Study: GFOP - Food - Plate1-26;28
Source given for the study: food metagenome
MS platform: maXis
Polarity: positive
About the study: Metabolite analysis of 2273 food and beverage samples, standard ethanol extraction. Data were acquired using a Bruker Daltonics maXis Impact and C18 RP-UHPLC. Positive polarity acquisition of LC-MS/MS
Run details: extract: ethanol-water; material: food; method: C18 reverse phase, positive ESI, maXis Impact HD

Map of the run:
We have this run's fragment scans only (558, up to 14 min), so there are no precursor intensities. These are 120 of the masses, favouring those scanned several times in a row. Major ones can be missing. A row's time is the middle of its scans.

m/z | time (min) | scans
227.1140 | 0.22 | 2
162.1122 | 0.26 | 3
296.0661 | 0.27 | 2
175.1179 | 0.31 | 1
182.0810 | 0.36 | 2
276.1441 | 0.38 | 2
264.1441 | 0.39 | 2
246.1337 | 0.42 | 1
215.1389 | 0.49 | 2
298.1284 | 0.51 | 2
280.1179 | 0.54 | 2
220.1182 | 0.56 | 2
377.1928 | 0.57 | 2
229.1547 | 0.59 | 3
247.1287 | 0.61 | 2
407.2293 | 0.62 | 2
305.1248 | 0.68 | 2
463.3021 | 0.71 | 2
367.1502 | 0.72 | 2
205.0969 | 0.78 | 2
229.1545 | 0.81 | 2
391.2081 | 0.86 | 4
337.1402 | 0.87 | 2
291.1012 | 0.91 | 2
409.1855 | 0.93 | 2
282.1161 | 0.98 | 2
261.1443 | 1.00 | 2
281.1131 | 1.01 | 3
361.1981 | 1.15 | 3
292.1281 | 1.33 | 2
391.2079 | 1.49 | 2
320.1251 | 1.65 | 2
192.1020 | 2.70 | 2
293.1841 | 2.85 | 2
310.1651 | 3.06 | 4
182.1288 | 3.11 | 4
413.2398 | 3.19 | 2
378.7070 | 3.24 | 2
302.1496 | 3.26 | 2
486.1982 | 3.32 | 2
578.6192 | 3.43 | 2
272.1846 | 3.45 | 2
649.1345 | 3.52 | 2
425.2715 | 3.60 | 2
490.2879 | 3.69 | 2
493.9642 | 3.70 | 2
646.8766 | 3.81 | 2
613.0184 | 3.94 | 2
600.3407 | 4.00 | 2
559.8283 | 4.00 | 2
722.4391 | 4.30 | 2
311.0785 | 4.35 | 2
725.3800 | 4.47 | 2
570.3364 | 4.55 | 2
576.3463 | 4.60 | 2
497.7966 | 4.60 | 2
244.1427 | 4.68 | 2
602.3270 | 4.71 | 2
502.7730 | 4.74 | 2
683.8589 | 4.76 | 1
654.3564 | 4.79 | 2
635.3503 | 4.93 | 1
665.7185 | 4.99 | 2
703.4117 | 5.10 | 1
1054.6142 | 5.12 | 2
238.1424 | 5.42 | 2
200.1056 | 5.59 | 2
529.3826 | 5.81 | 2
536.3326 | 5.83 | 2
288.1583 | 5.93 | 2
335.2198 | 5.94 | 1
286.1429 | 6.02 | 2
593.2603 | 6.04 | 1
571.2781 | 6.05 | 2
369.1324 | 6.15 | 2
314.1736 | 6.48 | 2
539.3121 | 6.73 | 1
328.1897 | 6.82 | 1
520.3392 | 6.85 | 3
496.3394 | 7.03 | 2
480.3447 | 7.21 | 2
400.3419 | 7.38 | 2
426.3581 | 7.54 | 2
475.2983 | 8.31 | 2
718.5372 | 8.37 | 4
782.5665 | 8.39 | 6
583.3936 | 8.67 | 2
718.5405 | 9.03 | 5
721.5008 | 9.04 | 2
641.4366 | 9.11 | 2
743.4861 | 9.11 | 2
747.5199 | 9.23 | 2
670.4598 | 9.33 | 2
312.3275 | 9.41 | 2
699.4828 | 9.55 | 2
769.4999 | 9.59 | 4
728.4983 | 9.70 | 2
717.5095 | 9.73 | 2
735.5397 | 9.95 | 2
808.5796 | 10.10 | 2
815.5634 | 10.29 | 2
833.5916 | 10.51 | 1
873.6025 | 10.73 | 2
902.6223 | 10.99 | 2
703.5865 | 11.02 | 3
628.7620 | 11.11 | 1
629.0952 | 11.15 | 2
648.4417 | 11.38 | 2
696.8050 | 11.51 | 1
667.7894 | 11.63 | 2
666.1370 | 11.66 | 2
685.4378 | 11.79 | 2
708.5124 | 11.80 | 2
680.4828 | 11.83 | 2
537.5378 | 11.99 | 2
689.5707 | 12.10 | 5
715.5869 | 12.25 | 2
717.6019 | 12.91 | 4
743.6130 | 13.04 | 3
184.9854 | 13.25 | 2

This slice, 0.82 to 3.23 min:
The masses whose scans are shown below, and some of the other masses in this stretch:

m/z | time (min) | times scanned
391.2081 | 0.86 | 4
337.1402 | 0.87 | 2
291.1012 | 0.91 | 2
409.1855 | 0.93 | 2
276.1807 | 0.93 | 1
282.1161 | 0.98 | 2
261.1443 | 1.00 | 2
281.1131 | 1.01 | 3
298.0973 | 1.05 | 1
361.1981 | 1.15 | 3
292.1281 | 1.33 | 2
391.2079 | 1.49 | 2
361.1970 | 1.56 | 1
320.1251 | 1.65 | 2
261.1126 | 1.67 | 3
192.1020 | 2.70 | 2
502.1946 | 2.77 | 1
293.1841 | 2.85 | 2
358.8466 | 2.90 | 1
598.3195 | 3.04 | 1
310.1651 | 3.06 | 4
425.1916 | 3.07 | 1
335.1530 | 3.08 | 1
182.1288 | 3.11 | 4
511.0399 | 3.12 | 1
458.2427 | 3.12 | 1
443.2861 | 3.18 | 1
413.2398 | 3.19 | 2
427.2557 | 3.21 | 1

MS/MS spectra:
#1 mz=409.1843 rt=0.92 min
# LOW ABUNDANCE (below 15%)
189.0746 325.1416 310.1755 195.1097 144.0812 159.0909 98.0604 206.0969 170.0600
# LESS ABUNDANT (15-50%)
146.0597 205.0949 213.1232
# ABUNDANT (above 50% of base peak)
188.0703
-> [2M+H]+ of C11H12N2O2. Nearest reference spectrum Tryptophan, NC(Cc1c[nH]c2ccccc12)C(=O)O; the fit is partial, so an isomer is as likely.
Peak assignments:
205.0949 = C11H13N2O2+
188.0703 = C11H10NO2+
170.0600 = C11H8NO+
159.0909 = C10H11N2+
146.0597 = C9H8NO+
144.0812 = C10H10N+

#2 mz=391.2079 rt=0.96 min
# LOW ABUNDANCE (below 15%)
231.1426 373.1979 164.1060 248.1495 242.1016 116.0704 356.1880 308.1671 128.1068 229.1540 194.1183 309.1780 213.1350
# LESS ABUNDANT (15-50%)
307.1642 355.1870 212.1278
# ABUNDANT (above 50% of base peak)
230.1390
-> C17H31N2O8+; most likely C17H30N2O8 as [M+H]+. No structure assigned. Confidence 0.94.
Ranked candidates for C17H30N2O8 [M+H]+:
CC(C)CC(NCC(=O)C(O)C(O)C(O)CO)C(=O)N1CCCC1C(=O)O (in silico) 0.17
CCC(C)C(NCC(=O)C(O)C(O)C(O)CO)C(=O)N1CCCC1C(=O)O (in silico) 0.03
not listed 0.80
Peak assignments:
373.1979 = C17H29N2O7+
355.1870 = C17H27N2O6+
307.1642 = C16H23N2O4+
248.1495 = C11H22NO5+
242.1016 = C11H16NO5+
230.1390 = C11H20NO4+
212.1278 = C11H18NO3+
164.1060 = C10H14NO+
128.1068 = C7H14NO+
116.0704 = C5H10NO2+

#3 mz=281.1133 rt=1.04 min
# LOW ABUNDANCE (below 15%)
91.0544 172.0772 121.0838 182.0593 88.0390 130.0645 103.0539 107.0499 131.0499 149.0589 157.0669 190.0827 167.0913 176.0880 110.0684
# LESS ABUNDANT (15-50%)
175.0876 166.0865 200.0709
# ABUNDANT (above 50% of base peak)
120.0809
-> [M+H]+ of Asp-Phe (C13H16N2O5); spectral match. NC(CC(=O)O)C(=O)NC(Cc1ccccc1)C(=O)O.
Peak assignments:
200.0709 = C12H10NO2+
182.0593 = C12H8NO+
175.0876 = C10H11N2O+
166.0865 = C9H12NO2+ (*NC(Cc1ccccc1)C(=O)O)
149.0589 = C9H9O2+ (*C(Cc1ccccc1)C(=O)O)
131.0499 = C9H7O+
130.0645 = C9H8N+
120.0809 = C8H10N+ phenylalanine immonium
107.0499 = C7H7O+
103.0539 = C8H7+
91.0544 = C7H7+ benzyl/tropylium
88.0390 = C3H6NO2+

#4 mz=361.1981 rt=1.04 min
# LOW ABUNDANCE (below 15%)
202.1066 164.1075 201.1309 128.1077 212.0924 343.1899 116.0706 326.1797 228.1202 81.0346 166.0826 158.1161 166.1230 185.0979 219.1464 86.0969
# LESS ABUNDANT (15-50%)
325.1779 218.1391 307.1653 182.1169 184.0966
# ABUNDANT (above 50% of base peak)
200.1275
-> Ion formula probably C16H29N2O7+. Confidence 0.70.
Peak assignments:
307.1653 = C16H23N2O4+
228.1202 = C11H18NO4+
218.1391 = C10H20NO4+
212.0924 = C10H14NO4+
202.1066 = C9H16NO4+
200.1275 = C10H18NO3+
184.0966 = C9H14NO3+
182.1169 = C10H16NO2+
164.1075 = C10H14NO+
128.1077 = C7H14NO+
116.0706 = C5H10NO2+

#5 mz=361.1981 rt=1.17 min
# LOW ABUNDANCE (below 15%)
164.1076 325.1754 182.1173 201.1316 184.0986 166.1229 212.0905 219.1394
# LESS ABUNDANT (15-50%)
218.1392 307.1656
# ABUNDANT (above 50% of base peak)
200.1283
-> Ion formula C16H29N2O7+; adduct and structure open. Confidence 0.93.
Peak assignments:
325.1754 = C16H25N2O5+
307.1656 = C16H23N2O4+
218.1392 = C10H20NO4+
212.0905 = C10H14NO4+
200.1283 = C10H18NO3+
182.1173 = C10H16NO2+
166.1229 = C10H16NO+
164.1076 = C10H14NO+

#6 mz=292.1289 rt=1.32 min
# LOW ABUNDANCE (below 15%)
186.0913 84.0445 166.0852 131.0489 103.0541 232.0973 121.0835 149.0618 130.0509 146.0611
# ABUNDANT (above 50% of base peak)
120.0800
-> Ranked ion formulas (unconfirmed): C14H18N3O4+ 0.76. Top candidate: [M+H]+ of C14H17N3O4. Assuming C14H18N3O4+: fragment formulas: 232.0973 C13H14NO3+, 186.0913 C12H12NO+, 166.0852 C9H12NO2+, 131.0489 C9H7O+, 120.0800 C8H10N+, 103.0541 C8H7+, 84.0445 C4H6NO+. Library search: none.

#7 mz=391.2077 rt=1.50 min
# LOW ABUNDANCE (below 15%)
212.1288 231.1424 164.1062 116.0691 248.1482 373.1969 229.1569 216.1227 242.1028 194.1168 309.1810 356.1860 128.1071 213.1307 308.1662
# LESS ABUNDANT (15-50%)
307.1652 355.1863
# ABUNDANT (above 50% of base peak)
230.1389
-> C17H31N2O8+; most likely C17H30N2O8 as [M+H]+. No structure assigned. Confidence 0.94.
Ranked candidates for C17H30N2O8 [M+H]+:
CC(C)CC(NCC(=O)C(O)C(O)C(O)CO)C(=O)N1CCCC1C(=O)O (in silico) 0.17
CCC(C)C(NCC(=O)C(O)C(O)C(O)CO)C(=O)N1CCCC1C(=O)O (in silico) 0.03
not listed 0.80
Peak assignments:
373.1969 = C17H29N2O7+
355.1863 = C17H27N2O6+
309.1810 = C16H25N2O4+
307.1652 = C16H23N2O4+
248.1482 = C11H22NO5+
242.1028 = C11H16NO5+
230.1389 = C11H20NO4+
229.1569 = C16H21O+
216.1227 = C10H18NO4+
212.1288 = C11H18NO3+
194.1168 = C11H16NO2+
164.1062 = C10H14NO+
116.0691 = C5H10NO2+

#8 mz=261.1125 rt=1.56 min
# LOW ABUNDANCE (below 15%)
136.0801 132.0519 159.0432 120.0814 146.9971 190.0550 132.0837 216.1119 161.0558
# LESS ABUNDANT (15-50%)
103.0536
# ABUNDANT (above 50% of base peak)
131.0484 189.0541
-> Ion formula C15H17O4+; adduct and structure open. Confidence 1.00.
Peak assignments:
189.0541 = C11H9O3+
159.0432 = C10H7O2+
131.0484 = C9H7O+
103.0536 = C8H7+

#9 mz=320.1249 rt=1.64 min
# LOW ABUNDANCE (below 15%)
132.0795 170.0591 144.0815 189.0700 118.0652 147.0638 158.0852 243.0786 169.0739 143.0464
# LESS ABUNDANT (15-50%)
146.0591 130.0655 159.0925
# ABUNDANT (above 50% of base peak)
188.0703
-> [M+H]+ of C15H17N3O5; a weak lead is aspartyltryptophan, NC(CC(=O)O)C(=O)NC(Cc1c[nH]c2ccccc12)C(=O)O or something close to it. Confidence 0.62.
Peak assignments:
188.0703 = C11H10NO2+
170.0591 = C11H8NO+
169.0739 = C11H9N2+
159.0925 = C10H11N2+
146.0591 = C9H8NO+
144.0815 = C10H10N+
132.0795 = C9H10N+
130.0655 = C9H8N+
118.0652 = C8H8N+

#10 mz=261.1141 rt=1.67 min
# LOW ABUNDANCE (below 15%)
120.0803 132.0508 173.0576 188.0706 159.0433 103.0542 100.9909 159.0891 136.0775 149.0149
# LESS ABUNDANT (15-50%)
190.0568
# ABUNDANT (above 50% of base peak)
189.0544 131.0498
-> Low-mass fragments fit 120.0803 C8H10N+, 103.0542 C8H7+. No formula scored well. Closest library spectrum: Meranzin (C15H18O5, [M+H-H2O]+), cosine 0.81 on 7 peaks; too weak to name it.

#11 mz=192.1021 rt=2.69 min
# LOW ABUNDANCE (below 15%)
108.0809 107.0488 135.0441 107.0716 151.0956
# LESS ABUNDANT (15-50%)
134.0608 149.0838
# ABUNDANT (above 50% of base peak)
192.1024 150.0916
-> Ion formula C11H14NO2+; adduct and structure open. Confidence 1.00. Class: Pyridines and derivatives.
Peak assignments:
192.1024 = C11H14NO2+ precursor
150.0916 = C9H12NO+
135.0441 = C8H7O2+
134.0608 = C8H8NO+
108.0809 = C7H10N+
107.0488 = C7H7O+

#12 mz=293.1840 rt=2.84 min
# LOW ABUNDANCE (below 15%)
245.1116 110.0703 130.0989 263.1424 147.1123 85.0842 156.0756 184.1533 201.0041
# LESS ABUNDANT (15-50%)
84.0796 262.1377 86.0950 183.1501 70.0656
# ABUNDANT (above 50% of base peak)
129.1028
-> Low-mass fragments fit 129.1028 C6H13N2O+, 86.0950 C5H12N+, 84.0796 C5H10N+, 70.0656 C4H8N+. No formula scored well. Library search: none.

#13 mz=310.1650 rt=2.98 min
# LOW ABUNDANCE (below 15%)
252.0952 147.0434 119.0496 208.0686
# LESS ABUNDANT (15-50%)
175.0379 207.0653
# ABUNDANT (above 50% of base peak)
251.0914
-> Sinapine, C16H24NO5, [M]+, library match (level 2). SMILES c1c(C=CC(=O)OCC[N+](C)(C)C)cc(OC)c(O)c1OC.
Peak assignments:
251.0914 = C13H15O5+ (*CCOC(=O)C=Cc1cc(OC)c(O)c(OC)c1)
207.0653 = C11H11O4+ (*C(=O)C=Cc1cc(OC)c(O)c(OC)c1)
147.0434 = C9H7O2+ coumaroyl acylium
119.0496 = C8H7O+

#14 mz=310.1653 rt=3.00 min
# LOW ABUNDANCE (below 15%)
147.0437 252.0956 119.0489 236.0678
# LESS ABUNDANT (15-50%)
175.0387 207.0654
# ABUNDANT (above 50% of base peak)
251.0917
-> Putatively Sinapine (C16H24NO5, [M]+): [N+](C)(C)(C)CCOC(=O)C=Cc1cc(OC)c(O)c(OC)c1.
Peak assignments:
251.0917 = C13H15O5+ (*CCOC(=O)C=Cc1cc(OC)c(O)c(OC)c1)
207.0654 = C11H11O4+ (*C(=O)C=Cc1cc(OC)c(O)c(OC)c1)
147.0437 = C9H7O2+ coumaroyl acylium
119.0489 = C8H7O+

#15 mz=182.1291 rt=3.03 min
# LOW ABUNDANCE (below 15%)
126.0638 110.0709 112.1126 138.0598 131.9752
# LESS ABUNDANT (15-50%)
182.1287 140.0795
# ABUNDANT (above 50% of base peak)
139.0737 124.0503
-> C9H16N3O+; most likely C9H15N3O as [M+H]+. No structure assigned. This scan alone may not settle the call. Confidence 0.91.
Peak assignments:
182.1287 = C9H16N3O+ precursor
124.0503 = C5H6N3O+
112.1126 = C7H14N+
110.0709 = C5H8N3+

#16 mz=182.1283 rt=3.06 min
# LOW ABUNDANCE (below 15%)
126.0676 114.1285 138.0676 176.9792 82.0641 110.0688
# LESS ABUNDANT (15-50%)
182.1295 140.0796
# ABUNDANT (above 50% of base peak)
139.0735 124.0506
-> C9H16N3O+; most likely C9H15N3O as [M+H]+. No structure assigned. Confidence 0.98.
Peak assignments:
182.1295 = C9H16N3O+ precursor
124.0506 = C5H6N3O+
114.1285 = C7H16N+

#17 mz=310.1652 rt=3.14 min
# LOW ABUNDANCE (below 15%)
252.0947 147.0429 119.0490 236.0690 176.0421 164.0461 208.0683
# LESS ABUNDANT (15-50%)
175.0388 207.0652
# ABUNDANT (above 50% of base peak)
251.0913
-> [M]+ of Sinapine (C16H24NO5); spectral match. COc1cc(C=CC(=O)OCC[N+](C)(C)C)cc(OC)c1O.
Peak assignments:
251.0913 = C13H15O5+ (*CCOC(=O)C=Cc1cc(OC)c(O)c(OC)c1)
207.0652 = C11H11O4+ (*C(=O)C=Cc1cc(OC)c(O)c(OC)c1)
147.0429 = C9H7O2+ coumaroyl acylium
119.0490 = C8H7O+

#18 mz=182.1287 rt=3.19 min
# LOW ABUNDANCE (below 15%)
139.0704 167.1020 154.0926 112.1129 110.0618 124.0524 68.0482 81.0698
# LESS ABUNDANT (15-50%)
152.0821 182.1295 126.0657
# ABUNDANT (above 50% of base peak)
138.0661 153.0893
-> C9H16N3O+; most likely C9H15N3O as [M+H]+. No structure assigned. Confidence 0.99.
Peak assignments:
182.1295 = C9H16N3O+ precursor
152.0821 = C7H10N3O+
138.0661 = C6H8N3O+
126.0657 = C5H8N3O+
112.1129 = C7H14N+

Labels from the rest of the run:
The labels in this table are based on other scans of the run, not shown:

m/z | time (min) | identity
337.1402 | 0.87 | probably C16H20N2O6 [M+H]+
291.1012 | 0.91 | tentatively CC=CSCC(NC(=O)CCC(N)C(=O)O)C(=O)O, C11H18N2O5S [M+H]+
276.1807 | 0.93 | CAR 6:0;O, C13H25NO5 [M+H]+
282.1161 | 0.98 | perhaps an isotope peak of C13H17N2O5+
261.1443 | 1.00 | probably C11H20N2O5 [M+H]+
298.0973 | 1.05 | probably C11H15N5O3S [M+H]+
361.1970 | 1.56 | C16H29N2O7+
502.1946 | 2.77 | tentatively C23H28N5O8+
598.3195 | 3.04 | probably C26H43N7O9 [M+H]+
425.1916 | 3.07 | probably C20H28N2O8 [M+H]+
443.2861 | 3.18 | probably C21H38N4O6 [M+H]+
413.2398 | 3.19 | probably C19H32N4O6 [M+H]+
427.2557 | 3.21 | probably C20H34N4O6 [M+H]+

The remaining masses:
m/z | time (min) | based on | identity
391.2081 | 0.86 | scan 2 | probably C17H30N2O8 [M+H]+
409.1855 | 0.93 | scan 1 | tentatively Tryptophan or an isomer, C11H12N2O2 [2M+H]+
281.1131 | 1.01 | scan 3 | putatively Asp-Phe, C13H16N2O5 [M+H]+
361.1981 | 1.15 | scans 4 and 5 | tentatively C16H29N2O7+
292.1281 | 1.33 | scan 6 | unassigned
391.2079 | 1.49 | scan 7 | probably C17H30N2O8 [M+H]+
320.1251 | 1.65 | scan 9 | tentatively aspartyltryptophan or an isomer, C15H17N3O5 [M+H]+
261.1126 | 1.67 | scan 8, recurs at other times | C15H17O4+ (perhaps background, or a peak's tail)
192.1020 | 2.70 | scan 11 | C11H14NO2+
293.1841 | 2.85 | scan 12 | unassigned
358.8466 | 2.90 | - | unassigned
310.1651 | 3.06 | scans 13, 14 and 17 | putatively Sinapine, C16H24NO5 [M]+
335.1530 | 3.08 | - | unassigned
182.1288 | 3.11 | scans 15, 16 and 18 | probably C9H15N3O [M+H]+
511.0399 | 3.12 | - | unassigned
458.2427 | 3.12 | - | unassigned